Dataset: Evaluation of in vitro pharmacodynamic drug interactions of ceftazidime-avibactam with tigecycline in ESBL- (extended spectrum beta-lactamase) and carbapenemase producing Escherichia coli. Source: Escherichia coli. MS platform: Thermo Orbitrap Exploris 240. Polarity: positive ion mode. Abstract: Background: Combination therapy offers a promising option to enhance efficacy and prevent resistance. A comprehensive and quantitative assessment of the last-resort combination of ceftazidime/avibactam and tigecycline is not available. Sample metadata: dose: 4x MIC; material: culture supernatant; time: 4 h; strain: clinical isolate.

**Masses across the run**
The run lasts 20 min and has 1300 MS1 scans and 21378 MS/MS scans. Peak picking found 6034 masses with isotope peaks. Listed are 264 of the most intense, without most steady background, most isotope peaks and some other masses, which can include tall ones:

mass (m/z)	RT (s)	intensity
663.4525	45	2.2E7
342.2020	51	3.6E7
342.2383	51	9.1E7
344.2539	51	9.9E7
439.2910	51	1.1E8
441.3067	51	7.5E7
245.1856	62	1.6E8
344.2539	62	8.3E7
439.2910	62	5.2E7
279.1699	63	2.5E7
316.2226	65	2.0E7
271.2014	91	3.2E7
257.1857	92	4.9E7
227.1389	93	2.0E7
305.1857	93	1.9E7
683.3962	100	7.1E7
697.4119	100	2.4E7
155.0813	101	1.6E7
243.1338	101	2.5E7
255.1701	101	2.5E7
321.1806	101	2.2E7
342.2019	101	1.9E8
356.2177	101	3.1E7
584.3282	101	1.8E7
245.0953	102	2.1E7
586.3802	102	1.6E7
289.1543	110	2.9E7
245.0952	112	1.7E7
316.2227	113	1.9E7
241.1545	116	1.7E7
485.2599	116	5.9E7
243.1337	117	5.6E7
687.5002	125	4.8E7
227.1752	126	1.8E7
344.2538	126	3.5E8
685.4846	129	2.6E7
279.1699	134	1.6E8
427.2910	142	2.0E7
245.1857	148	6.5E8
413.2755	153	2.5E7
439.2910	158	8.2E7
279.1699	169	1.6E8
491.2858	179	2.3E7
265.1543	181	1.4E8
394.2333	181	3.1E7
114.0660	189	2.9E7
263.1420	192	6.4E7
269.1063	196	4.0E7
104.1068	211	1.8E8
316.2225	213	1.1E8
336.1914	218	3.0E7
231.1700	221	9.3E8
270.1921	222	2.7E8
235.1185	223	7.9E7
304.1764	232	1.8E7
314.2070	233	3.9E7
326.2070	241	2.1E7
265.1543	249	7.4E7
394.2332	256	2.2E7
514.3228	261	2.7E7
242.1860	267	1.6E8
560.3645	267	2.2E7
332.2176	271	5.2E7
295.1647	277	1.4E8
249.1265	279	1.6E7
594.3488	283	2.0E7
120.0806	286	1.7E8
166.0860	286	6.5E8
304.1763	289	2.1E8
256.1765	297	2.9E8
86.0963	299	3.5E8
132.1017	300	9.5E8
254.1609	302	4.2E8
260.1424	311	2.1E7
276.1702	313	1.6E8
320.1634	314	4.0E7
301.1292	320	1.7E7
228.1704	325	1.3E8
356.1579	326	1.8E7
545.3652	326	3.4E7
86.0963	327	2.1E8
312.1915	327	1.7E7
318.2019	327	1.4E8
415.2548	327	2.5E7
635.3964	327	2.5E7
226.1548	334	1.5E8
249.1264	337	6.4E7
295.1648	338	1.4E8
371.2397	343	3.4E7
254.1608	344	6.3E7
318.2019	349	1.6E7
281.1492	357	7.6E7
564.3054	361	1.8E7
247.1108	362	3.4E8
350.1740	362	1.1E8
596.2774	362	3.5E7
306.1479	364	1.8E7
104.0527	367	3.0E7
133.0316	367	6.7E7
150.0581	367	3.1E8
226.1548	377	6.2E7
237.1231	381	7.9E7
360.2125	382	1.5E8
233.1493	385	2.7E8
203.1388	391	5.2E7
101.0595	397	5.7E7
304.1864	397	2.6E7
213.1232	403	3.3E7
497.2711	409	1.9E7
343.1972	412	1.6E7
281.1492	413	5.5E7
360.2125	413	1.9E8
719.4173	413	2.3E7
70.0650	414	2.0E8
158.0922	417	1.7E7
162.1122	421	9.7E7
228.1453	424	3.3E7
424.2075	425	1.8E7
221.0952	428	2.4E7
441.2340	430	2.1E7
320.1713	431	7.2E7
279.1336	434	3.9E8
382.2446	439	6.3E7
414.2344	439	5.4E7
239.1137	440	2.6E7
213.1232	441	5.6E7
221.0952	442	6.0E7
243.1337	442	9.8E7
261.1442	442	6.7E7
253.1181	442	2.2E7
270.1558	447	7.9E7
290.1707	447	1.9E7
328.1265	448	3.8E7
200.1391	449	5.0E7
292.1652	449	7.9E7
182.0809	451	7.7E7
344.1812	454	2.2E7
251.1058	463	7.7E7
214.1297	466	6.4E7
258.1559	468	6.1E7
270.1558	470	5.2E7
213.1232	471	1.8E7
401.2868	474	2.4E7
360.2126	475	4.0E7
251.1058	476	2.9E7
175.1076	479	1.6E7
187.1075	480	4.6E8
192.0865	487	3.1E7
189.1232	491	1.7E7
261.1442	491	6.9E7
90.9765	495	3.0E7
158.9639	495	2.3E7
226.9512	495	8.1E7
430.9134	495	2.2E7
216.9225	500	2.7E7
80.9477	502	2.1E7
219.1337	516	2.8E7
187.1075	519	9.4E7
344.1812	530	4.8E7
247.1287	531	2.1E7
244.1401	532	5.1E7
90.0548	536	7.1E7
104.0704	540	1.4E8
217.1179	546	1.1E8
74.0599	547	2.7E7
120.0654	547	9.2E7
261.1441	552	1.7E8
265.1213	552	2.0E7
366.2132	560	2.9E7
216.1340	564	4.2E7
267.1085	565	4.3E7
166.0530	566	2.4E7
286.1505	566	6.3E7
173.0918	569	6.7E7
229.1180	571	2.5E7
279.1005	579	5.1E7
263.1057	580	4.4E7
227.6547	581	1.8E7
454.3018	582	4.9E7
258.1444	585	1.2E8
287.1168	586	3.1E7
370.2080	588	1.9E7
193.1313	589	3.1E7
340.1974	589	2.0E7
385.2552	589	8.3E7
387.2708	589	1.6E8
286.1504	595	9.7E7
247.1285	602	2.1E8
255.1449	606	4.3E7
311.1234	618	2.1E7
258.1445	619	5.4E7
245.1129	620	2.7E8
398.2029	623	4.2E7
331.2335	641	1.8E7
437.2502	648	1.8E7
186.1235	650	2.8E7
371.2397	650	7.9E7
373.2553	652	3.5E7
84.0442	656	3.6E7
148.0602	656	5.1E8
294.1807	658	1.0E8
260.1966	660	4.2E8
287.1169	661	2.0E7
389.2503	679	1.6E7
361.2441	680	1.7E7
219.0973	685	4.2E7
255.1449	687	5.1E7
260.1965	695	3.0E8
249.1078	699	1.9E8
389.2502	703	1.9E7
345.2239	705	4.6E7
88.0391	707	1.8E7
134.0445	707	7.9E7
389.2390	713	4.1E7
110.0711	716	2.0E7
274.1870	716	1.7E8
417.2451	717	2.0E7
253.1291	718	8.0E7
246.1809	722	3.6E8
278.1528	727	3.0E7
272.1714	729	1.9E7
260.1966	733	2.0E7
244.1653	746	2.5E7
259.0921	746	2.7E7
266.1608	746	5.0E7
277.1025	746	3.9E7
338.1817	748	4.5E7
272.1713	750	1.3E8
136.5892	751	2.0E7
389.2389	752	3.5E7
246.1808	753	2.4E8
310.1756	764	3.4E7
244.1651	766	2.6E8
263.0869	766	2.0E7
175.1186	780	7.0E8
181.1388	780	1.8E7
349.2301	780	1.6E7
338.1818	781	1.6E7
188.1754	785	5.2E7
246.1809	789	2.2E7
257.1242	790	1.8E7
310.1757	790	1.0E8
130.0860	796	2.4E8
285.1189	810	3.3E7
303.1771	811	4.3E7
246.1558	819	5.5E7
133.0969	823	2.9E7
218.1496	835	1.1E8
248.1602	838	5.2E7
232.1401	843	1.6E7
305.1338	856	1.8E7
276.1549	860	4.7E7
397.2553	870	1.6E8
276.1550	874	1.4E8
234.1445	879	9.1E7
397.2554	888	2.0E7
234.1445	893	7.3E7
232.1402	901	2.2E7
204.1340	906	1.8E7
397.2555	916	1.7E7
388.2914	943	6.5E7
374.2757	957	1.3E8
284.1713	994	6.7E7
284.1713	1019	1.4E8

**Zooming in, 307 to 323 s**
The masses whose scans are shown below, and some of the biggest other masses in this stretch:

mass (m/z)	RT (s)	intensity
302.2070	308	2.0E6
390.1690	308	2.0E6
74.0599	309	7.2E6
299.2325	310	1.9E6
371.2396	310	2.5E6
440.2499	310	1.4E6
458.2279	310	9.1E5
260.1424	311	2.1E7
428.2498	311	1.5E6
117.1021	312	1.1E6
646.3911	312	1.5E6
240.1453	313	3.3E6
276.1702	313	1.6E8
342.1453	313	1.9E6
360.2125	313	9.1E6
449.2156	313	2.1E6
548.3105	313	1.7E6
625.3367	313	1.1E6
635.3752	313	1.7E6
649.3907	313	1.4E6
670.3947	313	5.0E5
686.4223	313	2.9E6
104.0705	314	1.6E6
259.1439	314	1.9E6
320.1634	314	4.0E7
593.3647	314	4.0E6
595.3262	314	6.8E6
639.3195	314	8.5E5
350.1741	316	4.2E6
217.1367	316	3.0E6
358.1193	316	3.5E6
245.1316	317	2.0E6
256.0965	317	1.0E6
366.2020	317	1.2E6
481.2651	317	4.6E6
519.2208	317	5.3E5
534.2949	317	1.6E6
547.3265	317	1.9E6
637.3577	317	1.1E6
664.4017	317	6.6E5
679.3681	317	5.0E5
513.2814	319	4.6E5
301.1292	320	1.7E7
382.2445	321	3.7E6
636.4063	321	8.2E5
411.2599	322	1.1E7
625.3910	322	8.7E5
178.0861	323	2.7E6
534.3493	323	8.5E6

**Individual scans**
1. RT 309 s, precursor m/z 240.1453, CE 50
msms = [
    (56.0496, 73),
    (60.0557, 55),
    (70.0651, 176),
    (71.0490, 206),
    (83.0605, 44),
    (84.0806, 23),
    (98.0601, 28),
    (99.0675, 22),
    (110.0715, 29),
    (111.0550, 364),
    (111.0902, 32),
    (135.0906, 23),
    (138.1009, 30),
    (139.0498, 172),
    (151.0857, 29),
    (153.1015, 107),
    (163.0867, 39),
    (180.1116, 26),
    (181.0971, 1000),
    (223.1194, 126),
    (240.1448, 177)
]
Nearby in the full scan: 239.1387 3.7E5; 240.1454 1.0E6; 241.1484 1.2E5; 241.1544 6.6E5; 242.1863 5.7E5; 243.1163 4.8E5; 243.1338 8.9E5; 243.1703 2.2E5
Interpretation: Likely formula C10H17N5O2 ([M+H]+, ion C10H18N5O2+).
Assigned peaks:
- 240.1448 precursor
- 223.1194 C10H15N4O2+ (loss of NH3)
- 181.0971 C9H13N2O2+ (loss of CH5N3)
- 153.1015 C8H13N2O+ (loss of C2H5N3O)
- 139.0498 C6H7N2O2+
- 111.0550 C5H7N2O+
- 83.0605 C4H7N2+
- 71.0490 C4H7O+
- 70.0651 C4H8N+
- 56.0496 C3H6N+

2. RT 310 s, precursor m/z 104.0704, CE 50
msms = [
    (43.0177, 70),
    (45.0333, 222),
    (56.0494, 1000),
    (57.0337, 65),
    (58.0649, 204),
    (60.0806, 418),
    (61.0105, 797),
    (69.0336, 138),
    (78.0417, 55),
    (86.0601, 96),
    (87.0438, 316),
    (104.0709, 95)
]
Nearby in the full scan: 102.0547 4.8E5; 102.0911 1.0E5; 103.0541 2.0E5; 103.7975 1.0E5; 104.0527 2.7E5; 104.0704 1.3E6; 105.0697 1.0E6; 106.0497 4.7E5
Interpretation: Likely formula C4H9NO2 ([M+H]+, ion C4H10NO2+).
Chance of each structure for C4H9NO2 [M+H]+:
- 11% (3-aminooxetan-3-yl)methanol, NC1(CO)COC1
- 89% not listed
Assigned peaks:
- 104.0709 precursor
- 87.0438 C4H7O2+ (loss of NH3)
- 86.0601 C4H8NO+ (loss of H2O)
- 69.0336 C4H5O+ (loss of H2O + NH3)
- 60.0806 C3H10N+ (loss of CO2)
- 58.0649 C3H8N+ (loss of CH2O2)
- 57.0337 C3H5O+ (loss of CH5NO)
- 56.0494 C3H6N+ (loss of CH4O2)
- 45.0333 C2H5O+ (loss of C2H5NO)
- 43.0177 C2H3O+ (loss of C2H7NO)

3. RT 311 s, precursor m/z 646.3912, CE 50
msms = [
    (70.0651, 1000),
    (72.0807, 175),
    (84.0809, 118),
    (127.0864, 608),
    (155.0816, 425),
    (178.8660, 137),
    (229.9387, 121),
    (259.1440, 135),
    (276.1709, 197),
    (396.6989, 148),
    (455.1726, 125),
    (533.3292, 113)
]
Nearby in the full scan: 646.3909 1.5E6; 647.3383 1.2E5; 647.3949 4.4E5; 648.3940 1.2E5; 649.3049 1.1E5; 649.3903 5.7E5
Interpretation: Likely formula C32H51N7O7 ([M+H]+, ion C32H52N7O7+).
Assigned peaks:
- 276.1709 C15H22N3O2+
- 259.1440 C15H19N2O2+
- 155.0816 C7H11N2O2+
- 127.0864 C6H11N2O+
- 84.0809 C5H10N+
- 72.0807 C4H10N+
- 70.0651 C4H8N+

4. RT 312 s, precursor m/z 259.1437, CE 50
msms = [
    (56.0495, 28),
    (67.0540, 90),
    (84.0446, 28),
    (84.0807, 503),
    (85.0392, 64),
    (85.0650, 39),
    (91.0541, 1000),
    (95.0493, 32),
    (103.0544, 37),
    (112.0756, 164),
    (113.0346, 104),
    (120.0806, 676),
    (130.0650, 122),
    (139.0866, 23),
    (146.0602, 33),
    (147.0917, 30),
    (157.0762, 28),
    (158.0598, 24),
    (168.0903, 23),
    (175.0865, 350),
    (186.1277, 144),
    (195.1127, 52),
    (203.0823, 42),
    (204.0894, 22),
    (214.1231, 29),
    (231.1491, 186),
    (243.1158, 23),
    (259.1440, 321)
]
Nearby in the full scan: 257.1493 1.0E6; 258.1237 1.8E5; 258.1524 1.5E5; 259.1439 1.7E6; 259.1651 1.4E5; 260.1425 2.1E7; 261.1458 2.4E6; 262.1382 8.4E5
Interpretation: Comes out with scan 3, which has this ion among its fragments, so it may be a piece broken off in the ion source. Without that clue: Likely formula C15H18N2O2 ([M+H]+, ion C15H19N2O2+).
Assigned peaks:
- 259.1440 precursor
- 231.1491 C14H19N2O+ (loss of CO)
- 195.1127 C10H15N2O2+ (loss of C5H4)
- 186.1277 C13H16N+ (loss of C2H3NO2)
- 175.0865 C10H11N2O+ (loss of C5H8O)
- 130.0650 C9H8N+
- 120.0806 C8H10N+
- 113.0346 C4H5N2O2+
- 112.0756 C6H10NO+
- 91.0541 C7H7+
- 85.0392 C3H5N2O+
- 84.0807 C5H10N+
- 67.0540 C5H7+

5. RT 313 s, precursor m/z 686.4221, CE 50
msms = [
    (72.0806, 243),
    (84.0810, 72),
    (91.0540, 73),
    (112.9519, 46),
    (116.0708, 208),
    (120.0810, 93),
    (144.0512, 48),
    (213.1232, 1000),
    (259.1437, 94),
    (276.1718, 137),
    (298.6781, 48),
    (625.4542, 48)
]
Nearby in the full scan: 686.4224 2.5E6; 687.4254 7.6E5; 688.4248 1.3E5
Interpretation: Tentative composition C35H56N7O7+.
Assigned peaks:
- 276.1718 C17H24O3+•
- 259.1437 C15H19N2O2+
- 213.1232 C10H17N2O3+
- 120.0810 C8H10N+
- 116.0708 C5H10NO2+
- 91.0540 C7H7+
- 84.0810 C5H10N+
- 72.0806 C4H10N+

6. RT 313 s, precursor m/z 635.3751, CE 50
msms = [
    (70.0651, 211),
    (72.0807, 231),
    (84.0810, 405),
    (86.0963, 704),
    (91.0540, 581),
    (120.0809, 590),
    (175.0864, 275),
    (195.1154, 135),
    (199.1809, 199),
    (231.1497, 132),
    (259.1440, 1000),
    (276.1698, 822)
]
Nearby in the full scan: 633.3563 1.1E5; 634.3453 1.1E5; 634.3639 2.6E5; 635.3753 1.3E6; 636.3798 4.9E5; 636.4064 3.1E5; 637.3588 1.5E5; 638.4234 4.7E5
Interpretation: Tentative composition C31H51N6O8+.
Assigned peaks:
- 276.1698 C15H22N3O2+
- 259.1440 C15H19N2O2+
- 231.1497 C14H19N2O+
- 199.1809 C11H23N2O+
- 175.0864 C10H11N2O+
- 120.0809 C8H10N+
- 91.0540 C7H7+
- 86.0963 C5H12N+
- 84.0810 C5H10N+
- 72.0807 C4H10N+
- 70.0651 C4H8N+

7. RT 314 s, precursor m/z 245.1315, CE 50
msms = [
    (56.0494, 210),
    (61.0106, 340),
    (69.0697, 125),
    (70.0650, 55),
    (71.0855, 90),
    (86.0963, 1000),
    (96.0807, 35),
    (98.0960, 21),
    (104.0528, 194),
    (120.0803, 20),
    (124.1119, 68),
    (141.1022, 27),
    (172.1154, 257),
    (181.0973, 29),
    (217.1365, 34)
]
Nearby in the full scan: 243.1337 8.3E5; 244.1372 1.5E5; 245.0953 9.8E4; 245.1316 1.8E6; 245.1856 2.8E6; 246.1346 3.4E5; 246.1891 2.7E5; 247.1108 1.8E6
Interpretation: Likely formula C11H20N2O2S ([M+H]+, ion C11H21N2O2S+). The spectrum may be mixed.
Chance of each structure for C11H20N2O2S [M+H]+:
- 8% 3-butan-2-yl-6-(2-methylsulfanylethyl)piperazine-2,5-dione, CCC(C)C1NC(=O)C(CCSC)NC1=O (in silico)
- 5% cyclo(L-leucyl-methionyl), CSCCC1NC(=O)C(CC(C)C)NC1=O
- 87% not listed
Assigned peaks:
- 172.1154 C9H18NS+ (loss of C2H3NO2)
- 124.1119 C8H14N+
- 104.0528 C4H10NS+
- 86.0963 C5H12N+
- 71.0855 C5H11+
- 70.0650 C4H8N+
- 69.0697 C5H9+
- 61.0106 C2H5S+
- 56.0494 C3H6N+

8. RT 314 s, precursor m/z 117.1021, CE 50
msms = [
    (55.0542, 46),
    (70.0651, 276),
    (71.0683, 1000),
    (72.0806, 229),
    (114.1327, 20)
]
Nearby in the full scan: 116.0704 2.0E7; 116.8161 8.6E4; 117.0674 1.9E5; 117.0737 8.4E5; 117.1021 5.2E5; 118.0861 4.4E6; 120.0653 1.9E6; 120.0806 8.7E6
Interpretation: Ion formula C5H13N2O+; adduct and structure open. Some main peaks are unassigned, so the spectrum may be mixed. The spectrum may be mixed.

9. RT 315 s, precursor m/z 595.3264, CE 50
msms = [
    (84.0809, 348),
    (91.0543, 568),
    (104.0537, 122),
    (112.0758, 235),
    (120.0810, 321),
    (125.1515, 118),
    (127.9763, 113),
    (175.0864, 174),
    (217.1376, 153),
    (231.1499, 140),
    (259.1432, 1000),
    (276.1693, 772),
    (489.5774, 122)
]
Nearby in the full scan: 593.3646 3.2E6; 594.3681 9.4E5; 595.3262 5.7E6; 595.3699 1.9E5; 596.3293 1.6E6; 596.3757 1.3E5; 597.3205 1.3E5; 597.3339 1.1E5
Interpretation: By mass alone: 120.0810 C8H10N+, 112.0758 C6H10NO+, 91.0543 C7H7+, 84.0809 C5H10N+. Commonly read as 120.0810 (phenylalanine immonium), 91.0543 (benzyl or tropylium), 84.0809 (lysine or pipecolate immonium), though other structures fit.

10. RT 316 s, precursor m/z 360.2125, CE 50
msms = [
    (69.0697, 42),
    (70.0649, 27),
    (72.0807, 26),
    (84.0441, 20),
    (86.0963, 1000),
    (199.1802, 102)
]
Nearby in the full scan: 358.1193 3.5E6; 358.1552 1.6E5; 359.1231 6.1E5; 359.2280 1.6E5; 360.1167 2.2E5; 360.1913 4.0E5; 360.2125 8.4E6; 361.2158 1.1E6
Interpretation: Likely formula C16H29N3O6 ([M+H]+, ion C16H30N3O6+).
Chance of each structure for C16H29N3O6 [M+H]+:
- 11% Ile-Ile-Asp, CCC(C)C(N)C(=O)NC(C(=O)NC(CC(=O)O)C(=O)O)C(C)CC
- 9% Ile-Leu-Asp, CCC(C)C(N)C(=O)NC(CC(C)C)C(=O)NC(CC(=O)O)C(=O)O
- 8% Leu-Ile-Asp, CCC(C)C(NC(=O)C(N)CC(C)C)C(=O)NC(CC(=O)O)C(=O)O
- 6% Leu-Leu-Asp, CC(C)CC(N)C(=O)NC(CC(C)C)C(=O)NC(CC(=O)O)C(=O)O
- 66% not listed
Assigned peaks:
- 199.1802 C11H23N2O+
- 86.0963 C5H12N+
- 69.0697 C5H9+

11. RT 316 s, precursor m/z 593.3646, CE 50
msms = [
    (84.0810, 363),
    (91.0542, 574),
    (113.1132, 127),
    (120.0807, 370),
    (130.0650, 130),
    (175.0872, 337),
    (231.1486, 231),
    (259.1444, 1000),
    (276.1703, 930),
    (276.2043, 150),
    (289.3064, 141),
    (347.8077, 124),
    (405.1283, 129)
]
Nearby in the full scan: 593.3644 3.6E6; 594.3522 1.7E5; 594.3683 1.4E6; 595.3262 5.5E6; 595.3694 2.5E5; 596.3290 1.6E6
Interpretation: By mass alone: 130.0650 C9H8N+, 120.0807 C8H10N+, 91.0542 C7H7+, 84.0810 C5H10N+. Commonly read as 120.0807 (phenylalanine immonium), 91.0542 (benzyl or tropylium), 84.0810 (lysine or pipecolate immonium), though other structures fit.

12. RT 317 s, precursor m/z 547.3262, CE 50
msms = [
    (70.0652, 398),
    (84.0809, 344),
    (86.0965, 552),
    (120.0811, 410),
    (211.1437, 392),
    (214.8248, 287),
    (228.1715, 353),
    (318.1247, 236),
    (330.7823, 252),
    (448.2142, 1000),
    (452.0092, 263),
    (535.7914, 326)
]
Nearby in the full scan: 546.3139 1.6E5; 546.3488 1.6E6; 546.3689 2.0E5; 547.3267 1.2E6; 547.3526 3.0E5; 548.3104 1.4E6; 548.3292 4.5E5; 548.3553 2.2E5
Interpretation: By mass alone: 120.0811 C8H10N+, 86.0965 C5H12N+, 84.0809 C5H10N+, 70.0652 C4H8N+. Commonly read as 120.0811 (phenylalanine immonium), 86.0965 (leucine or isoleucine immonium), 84.0809 (lysine or pipecolate immonium), though other structures fit.

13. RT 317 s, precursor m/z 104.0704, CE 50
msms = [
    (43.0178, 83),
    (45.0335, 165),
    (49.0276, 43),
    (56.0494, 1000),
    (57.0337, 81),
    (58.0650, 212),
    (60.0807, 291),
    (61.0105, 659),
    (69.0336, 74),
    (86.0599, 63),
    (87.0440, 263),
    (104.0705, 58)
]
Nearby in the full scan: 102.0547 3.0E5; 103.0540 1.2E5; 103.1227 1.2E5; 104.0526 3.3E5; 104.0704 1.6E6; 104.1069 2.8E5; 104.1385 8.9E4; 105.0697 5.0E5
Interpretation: Likely formula C4H9NO2 ([M+H]+, ion C4H10NO2+).
Chance of each structure for C4H9NO2 [M+H]+:
- 11% (3-aminooxetan-3-yl)methanol, NC1(CO)COC1
- 89% not listed
Assigned peaks:
- 104.0705 precursor
- 87.0440 C4H7O2+ (loss of NH3)
- 86.0599 C4H8NO+ (loss of H2O)
- 69.0336 C4H5O+ (loss of H2O + NH3)
- 60.0807 C3H10N+ (loss of CO2)
- 58.0650 C3H8N+ (loss of CH2O2)
- 57.0337 C3H5O+ (loss of CH5NO)
- 56.0494 C3H6N+ (loss of CH4O2)
- 49.0276 CH5O2+ (loss of C3H5N)
- 45.0335 C2H5O+ (loss of C2H5NO)
- 43.0178 C2H3O+ (loss of C2H7NO)

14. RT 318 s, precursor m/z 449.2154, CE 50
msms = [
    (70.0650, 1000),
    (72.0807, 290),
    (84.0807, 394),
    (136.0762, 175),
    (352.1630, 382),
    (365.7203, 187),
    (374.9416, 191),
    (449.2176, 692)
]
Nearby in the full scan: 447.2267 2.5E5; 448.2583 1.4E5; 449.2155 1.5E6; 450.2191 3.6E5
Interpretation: [M+K]+ of C20H34N4O5; probably CC(C)C(N)C(=O)NC(C(=O)N1CCCC1C(=O)N1CCCC1C(=O)O)C(C)C or a near isomer. Class: Polypeptides. This ion alone may not settle the call.
Assigned peaks:
- 449.2176 precursor
- 352.1630 C15H27KN3O4+ (loss of C5H7NO)
- 136.0762 C8H10NO+
- 84.0807 C5H10N+
- 72.0807 C4H10N+
- 70.0650 C4H8N+

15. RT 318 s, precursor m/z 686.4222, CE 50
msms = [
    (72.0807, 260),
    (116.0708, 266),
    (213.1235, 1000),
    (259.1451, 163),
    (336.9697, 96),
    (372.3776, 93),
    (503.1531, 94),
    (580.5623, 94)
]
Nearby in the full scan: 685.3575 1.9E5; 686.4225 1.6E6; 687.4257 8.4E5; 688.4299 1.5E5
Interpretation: Tentative composition C35H56N7O7+.
Assigned peaks:
- 213.1235 C10H17N2O3+
- 116.0708 C5H10NO2+
- 72.0807 C4H10N+

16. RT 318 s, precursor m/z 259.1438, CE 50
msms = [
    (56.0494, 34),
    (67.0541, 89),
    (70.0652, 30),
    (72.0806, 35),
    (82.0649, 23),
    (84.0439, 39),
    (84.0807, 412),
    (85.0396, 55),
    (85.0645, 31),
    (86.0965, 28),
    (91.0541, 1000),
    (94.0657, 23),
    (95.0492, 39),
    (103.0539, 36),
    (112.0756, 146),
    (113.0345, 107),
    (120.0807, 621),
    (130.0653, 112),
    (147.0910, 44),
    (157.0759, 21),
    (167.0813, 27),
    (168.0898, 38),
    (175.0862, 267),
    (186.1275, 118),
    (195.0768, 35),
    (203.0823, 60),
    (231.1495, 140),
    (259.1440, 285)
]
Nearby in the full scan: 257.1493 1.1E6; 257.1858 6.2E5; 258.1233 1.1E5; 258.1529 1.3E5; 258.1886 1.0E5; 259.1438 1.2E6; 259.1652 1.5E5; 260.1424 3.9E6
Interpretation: Comes out with scan 3, whose fragments include this mass, so it may be a piece formed before the scan. Without that clue: Likely formula C15H18N2O2 ([M+H]+, ion C15H19N2O2+).
Assigned peaks:
- 259.1440 precursor
- 231.1495 C14H19N2O+ (loss of CO)
- 186.1275 C13H16N+ (loss of C2H3NO2)
- 175.0862 C10H11N2O+ (loss of C5H8O)
- 147.0910 C9H11N2+
- 130.0653 C9H8N+
- 120.0807 C8H10N+
- 113.0345 C4H5N2O2+
- 112.0756 C6H10NO+
- 91.0541 C7H7+
- 85.0396 C3H5N2O+
- 84.0807 C5H10N+
- 67.0541 C5H7+

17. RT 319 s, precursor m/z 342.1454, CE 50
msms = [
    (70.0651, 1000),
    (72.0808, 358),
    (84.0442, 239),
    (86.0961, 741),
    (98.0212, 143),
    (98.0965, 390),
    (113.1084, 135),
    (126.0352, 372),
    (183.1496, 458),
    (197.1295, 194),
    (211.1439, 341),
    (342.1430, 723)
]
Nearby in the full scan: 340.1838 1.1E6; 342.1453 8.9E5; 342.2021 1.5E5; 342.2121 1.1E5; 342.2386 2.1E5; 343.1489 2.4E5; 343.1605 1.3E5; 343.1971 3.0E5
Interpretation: By mass alone: 98.0965 C6H12N+, 86.0961 C5H12N+, 84.0442 C4H6NO+, 72.0808 C4H10N+, 70.0651 C4H8N+. Commonly read as 86.0961 (leucine or isoleucine immonium), 84.0442 (glutamate or glutamine fragment), 70.0651 (proline immonium), though other structures fit.

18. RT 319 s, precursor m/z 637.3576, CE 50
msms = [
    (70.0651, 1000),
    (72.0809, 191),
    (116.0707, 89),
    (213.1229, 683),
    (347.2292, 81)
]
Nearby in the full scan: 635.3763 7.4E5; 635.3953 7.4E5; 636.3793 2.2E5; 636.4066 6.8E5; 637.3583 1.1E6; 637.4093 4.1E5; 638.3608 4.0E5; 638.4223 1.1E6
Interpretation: By mass alone: 116.0707 C5H10NO2+, 72.0809 C4H10N+, 70.0651 C4H8N+. Commonly read as 70.0651 (proline immonium), though other structures fit.

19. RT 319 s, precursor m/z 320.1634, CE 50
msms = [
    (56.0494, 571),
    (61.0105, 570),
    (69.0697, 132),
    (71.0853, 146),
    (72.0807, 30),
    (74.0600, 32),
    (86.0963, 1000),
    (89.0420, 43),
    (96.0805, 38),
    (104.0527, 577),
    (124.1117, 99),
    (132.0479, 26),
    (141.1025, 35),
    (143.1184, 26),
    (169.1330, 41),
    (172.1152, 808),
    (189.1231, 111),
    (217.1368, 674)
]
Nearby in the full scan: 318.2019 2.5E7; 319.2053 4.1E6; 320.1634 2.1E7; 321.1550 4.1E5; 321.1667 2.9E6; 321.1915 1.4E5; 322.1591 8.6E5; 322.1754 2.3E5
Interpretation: Tentatively Met-Leu-Gly, CSCCC(N)C(=O)NC(CC(C)C)C(=O)NCC(=O)O or a related isomer (C13H25N3O4S, [M+H]+).
Chance of each structure for C13H25N3O4S [M+H]+:
- 18% Met-Leu-Gly, CSCCC(N)C(=O)NC(CC(C)C)C(=O)NCC(=O)O
- 11% Met-Ile-Gly, CCC(C)C(NC(=O)C(N)CCSC)C(=O)NCC(=O)O
- 71% not listed
Assigned peaks:
- 217.1368 C10H21N2OS+
- 189.1231 C8H17N2O3+
- 172.1152 C9H18NS+
- 169.1330 C9H17N2O+
- 124.1117 C8H14N+
- 104.0527 C4H10NS+
- 89.0420 C4H9S+
- 86.0963 C5H12N+
- 71.0853 C5H11+
- 69.0697 C5H9+
- 61.0105 C2H5S+
- 56.0494 C3H6N+

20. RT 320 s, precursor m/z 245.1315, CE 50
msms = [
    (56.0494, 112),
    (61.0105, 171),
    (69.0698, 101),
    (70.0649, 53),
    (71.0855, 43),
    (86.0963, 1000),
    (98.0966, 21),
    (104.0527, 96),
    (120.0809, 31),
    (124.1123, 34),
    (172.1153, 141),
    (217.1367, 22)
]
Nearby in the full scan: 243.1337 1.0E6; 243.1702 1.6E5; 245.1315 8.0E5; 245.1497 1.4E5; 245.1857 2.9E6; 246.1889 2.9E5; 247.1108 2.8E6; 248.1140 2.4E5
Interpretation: Likely formula C11H20N2O2S ([M+H]+, ion C11H21N2O2S+). The spectrum may be mixed.
Chance of each structure for C11H20N2O2S [M+H]+:
- 8% 3-butan-2-yl-6-(2-methylsulfanylethyl)piperazine-2,5-dione, CCC(C)C1NC(=O)C(CCSC)NC1=O (in silico)
- 5% cyclo(L-leucyl-methionyl), CSCCC1NC(=O)C(CC(C)C)NC1=O
- 87% not listed
Assigned peaks:
- 172.1153 C9H18NS+ (loss of C2H3NO2)
- 104.0527 C4H10NS+
- 86.0963 C5H12N+
- 71.0855 C5H11+
- 70.0649 C4H8N+
- 69.0698 C5H9+
- 61.0105 C2H5S+
- 56.0494 C3H6N+

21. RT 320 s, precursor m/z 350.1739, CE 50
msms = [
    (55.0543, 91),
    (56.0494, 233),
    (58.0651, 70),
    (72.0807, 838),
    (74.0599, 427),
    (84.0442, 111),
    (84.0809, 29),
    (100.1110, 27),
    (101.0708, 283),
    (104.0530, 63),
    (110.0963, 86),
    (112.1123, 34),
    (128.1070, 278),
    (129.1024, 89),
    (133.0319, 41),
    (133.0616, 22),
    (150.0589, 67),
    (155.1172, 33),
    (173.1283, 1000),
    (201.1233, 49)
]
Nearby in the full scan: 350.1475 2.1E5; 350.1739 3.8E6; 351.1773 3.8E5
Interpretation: Tentatively Thr-Val-Met, CSCCC(NC(=O)C(NC(=O)C(N)C(C)O)C(C)C)C(=O)O or a related isomer (C14H27N3O5S, [M+H]+).
Assigned peaks:
- 201.1233 C9H17N2O3+
- 173.1283 C8H17N2O2+
- 150.0589 C5H12NO2S+
- 133.0319 C5H9O2S+
- 129.1024 C6H13N2O+
- 128.1070 C7H14NO+
- 110.0963 C7H12N+
- 104.0530 C4H10NS+
- 101.0708 C4H9N2O+
- 84.0442 C4H6NO+
- 74.0599 C3H8NO+
- 72.0807 C4H10N+
- 58.0651 C3H8N+
- 56.0494 C3H6N+
- 55.0543 C4H7+

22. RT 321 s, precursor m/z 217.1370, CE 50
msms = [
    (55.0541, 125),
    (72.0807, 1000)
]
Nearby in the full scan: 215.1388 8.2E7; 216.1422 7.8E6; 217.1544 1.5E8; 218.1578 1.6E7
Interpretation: Comes out with scan 19, which has this ion among its fragments, so it may be a piece broken off in the ion source. Going by this scan only: Tentative composition C10H21N2OS+. May be an in-source fragment. The spectrum may be mixed.
Assigned peaks:
- 72.0807 C4H10N+
- 55.0541 C4H7+

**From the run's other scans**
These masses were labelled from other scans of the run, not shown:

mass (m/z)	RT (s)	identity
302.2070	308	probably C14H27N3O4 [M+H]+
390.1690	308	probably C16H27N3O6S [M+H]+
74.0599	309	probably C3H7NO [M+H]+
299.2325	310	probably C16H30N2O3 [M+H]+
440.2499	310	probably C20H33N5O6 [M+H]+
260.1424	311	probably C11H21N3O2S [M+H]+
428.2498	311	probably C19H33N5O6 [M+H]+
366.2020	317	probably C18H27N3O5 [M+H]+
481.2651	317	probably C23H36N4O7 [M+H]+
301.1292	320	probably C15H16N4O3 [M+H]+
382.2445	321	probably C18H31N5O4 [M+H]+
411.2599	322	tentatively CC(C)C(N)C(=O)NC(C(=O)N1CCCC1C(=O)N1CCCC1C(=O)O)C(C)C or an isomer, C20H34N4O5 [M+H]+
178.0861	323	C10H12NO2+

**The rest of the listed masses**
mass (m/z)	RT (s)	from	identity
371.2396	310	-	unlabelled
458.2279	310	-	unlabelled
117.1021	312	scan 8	probably C5H13N2O+ (the spectrum may be mixed)
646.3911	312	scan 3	probably C32H51N7O7 [M+H]+
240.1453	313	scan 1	probably C10H17N5O2 [M+H]+
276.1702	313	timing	probably [M+NH4]+ of the molecule that gives 259.1439 (C15H18N2O2)
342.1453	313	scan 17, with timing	probably [M+Na]+ of the molecule that gives 320.1634 (tentatively Met-Leu-Gly or an isomer)
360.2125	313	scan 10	probably C16H29N3O6 [M+H]+
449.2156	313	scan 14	likely CC(C)C(N)C(=O)NC(C(=O)N1CCCC1C(=O)N1CCCC1C(=O)O)C(C)C or an isomer, C20H34N4O5 [M+K]+
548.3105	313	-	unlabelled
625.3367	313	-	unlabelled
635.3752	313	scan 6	tentatively C31H51N6O8+
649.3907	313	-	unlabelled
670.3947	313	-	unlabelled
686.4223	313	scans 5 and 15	tentatively C35H56N7O7+
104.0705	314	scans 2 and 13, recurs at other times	probably C4H9NO2 [M+H]+ (perhaps background, or a peak's tail)
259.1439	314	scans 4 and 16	probably C15H18N2O2 [M+H]+
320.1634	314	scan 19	tentatively Met-Leu-Gly or an isomer, C13H25N3O4S [M+H]+
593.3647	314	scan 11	unlabelled
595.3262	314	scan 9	unlabelled
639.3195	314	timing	probably [2M+H]+ of the molecule that gives 320.1634 (tentatively Met-Leu-Gly or an isomer)
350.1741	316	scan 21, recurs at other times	tentatively Thr-Val-Met or an isomer, C14H27N3O5S [M+H]+ (perhaps background, or a peak's tail)
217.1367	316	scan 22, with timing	C10H21N2OS+, probably an in-source fragment of the molecule that gives 320.1634 (tentatively Met-Leu-Gly or an isomer)
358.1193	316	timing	probably [M+K]+ of the molecule that gives 320.1634 (tentatively Met-Leu-Gly or an isomer)
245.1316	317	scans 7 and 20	probably C11H20N2O2S [M+H]+ (the spectrum may be mixed)
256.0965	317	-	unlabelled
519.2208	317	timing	probably [M+K]+ of the molecule that gives 481.2651 (C23H36N4O7)
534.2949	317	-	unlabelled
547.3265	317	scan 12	unlabelled
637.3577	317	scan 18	unlabelled
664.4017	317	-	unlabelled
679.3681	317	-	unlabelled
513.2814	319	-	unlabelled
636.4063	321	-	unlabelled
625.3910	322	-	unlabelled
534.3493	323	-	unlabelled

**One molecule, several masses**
- At 314 s, 5 masses probably come from one molecule, tentatively Met-Leu-Gly or an isomer (C13H25N3O4S): 320.1634 [M+H]+, 342.1453 [M+Na]+, 358.1193 [M+K]+, 639.3195 [2M+H]+ and 217.1367 fragment.
- At 314 s, 2 masses probably come from one molecule, C15H18N2O2: 259.1439 [M+H]+ and 276.1702 [M+NH4]+.
- At 317 s, 2 masses probably come from one molecule, C23H36N4O7: 481.2651 [M+H]+ and 519.2208 [M+K]+.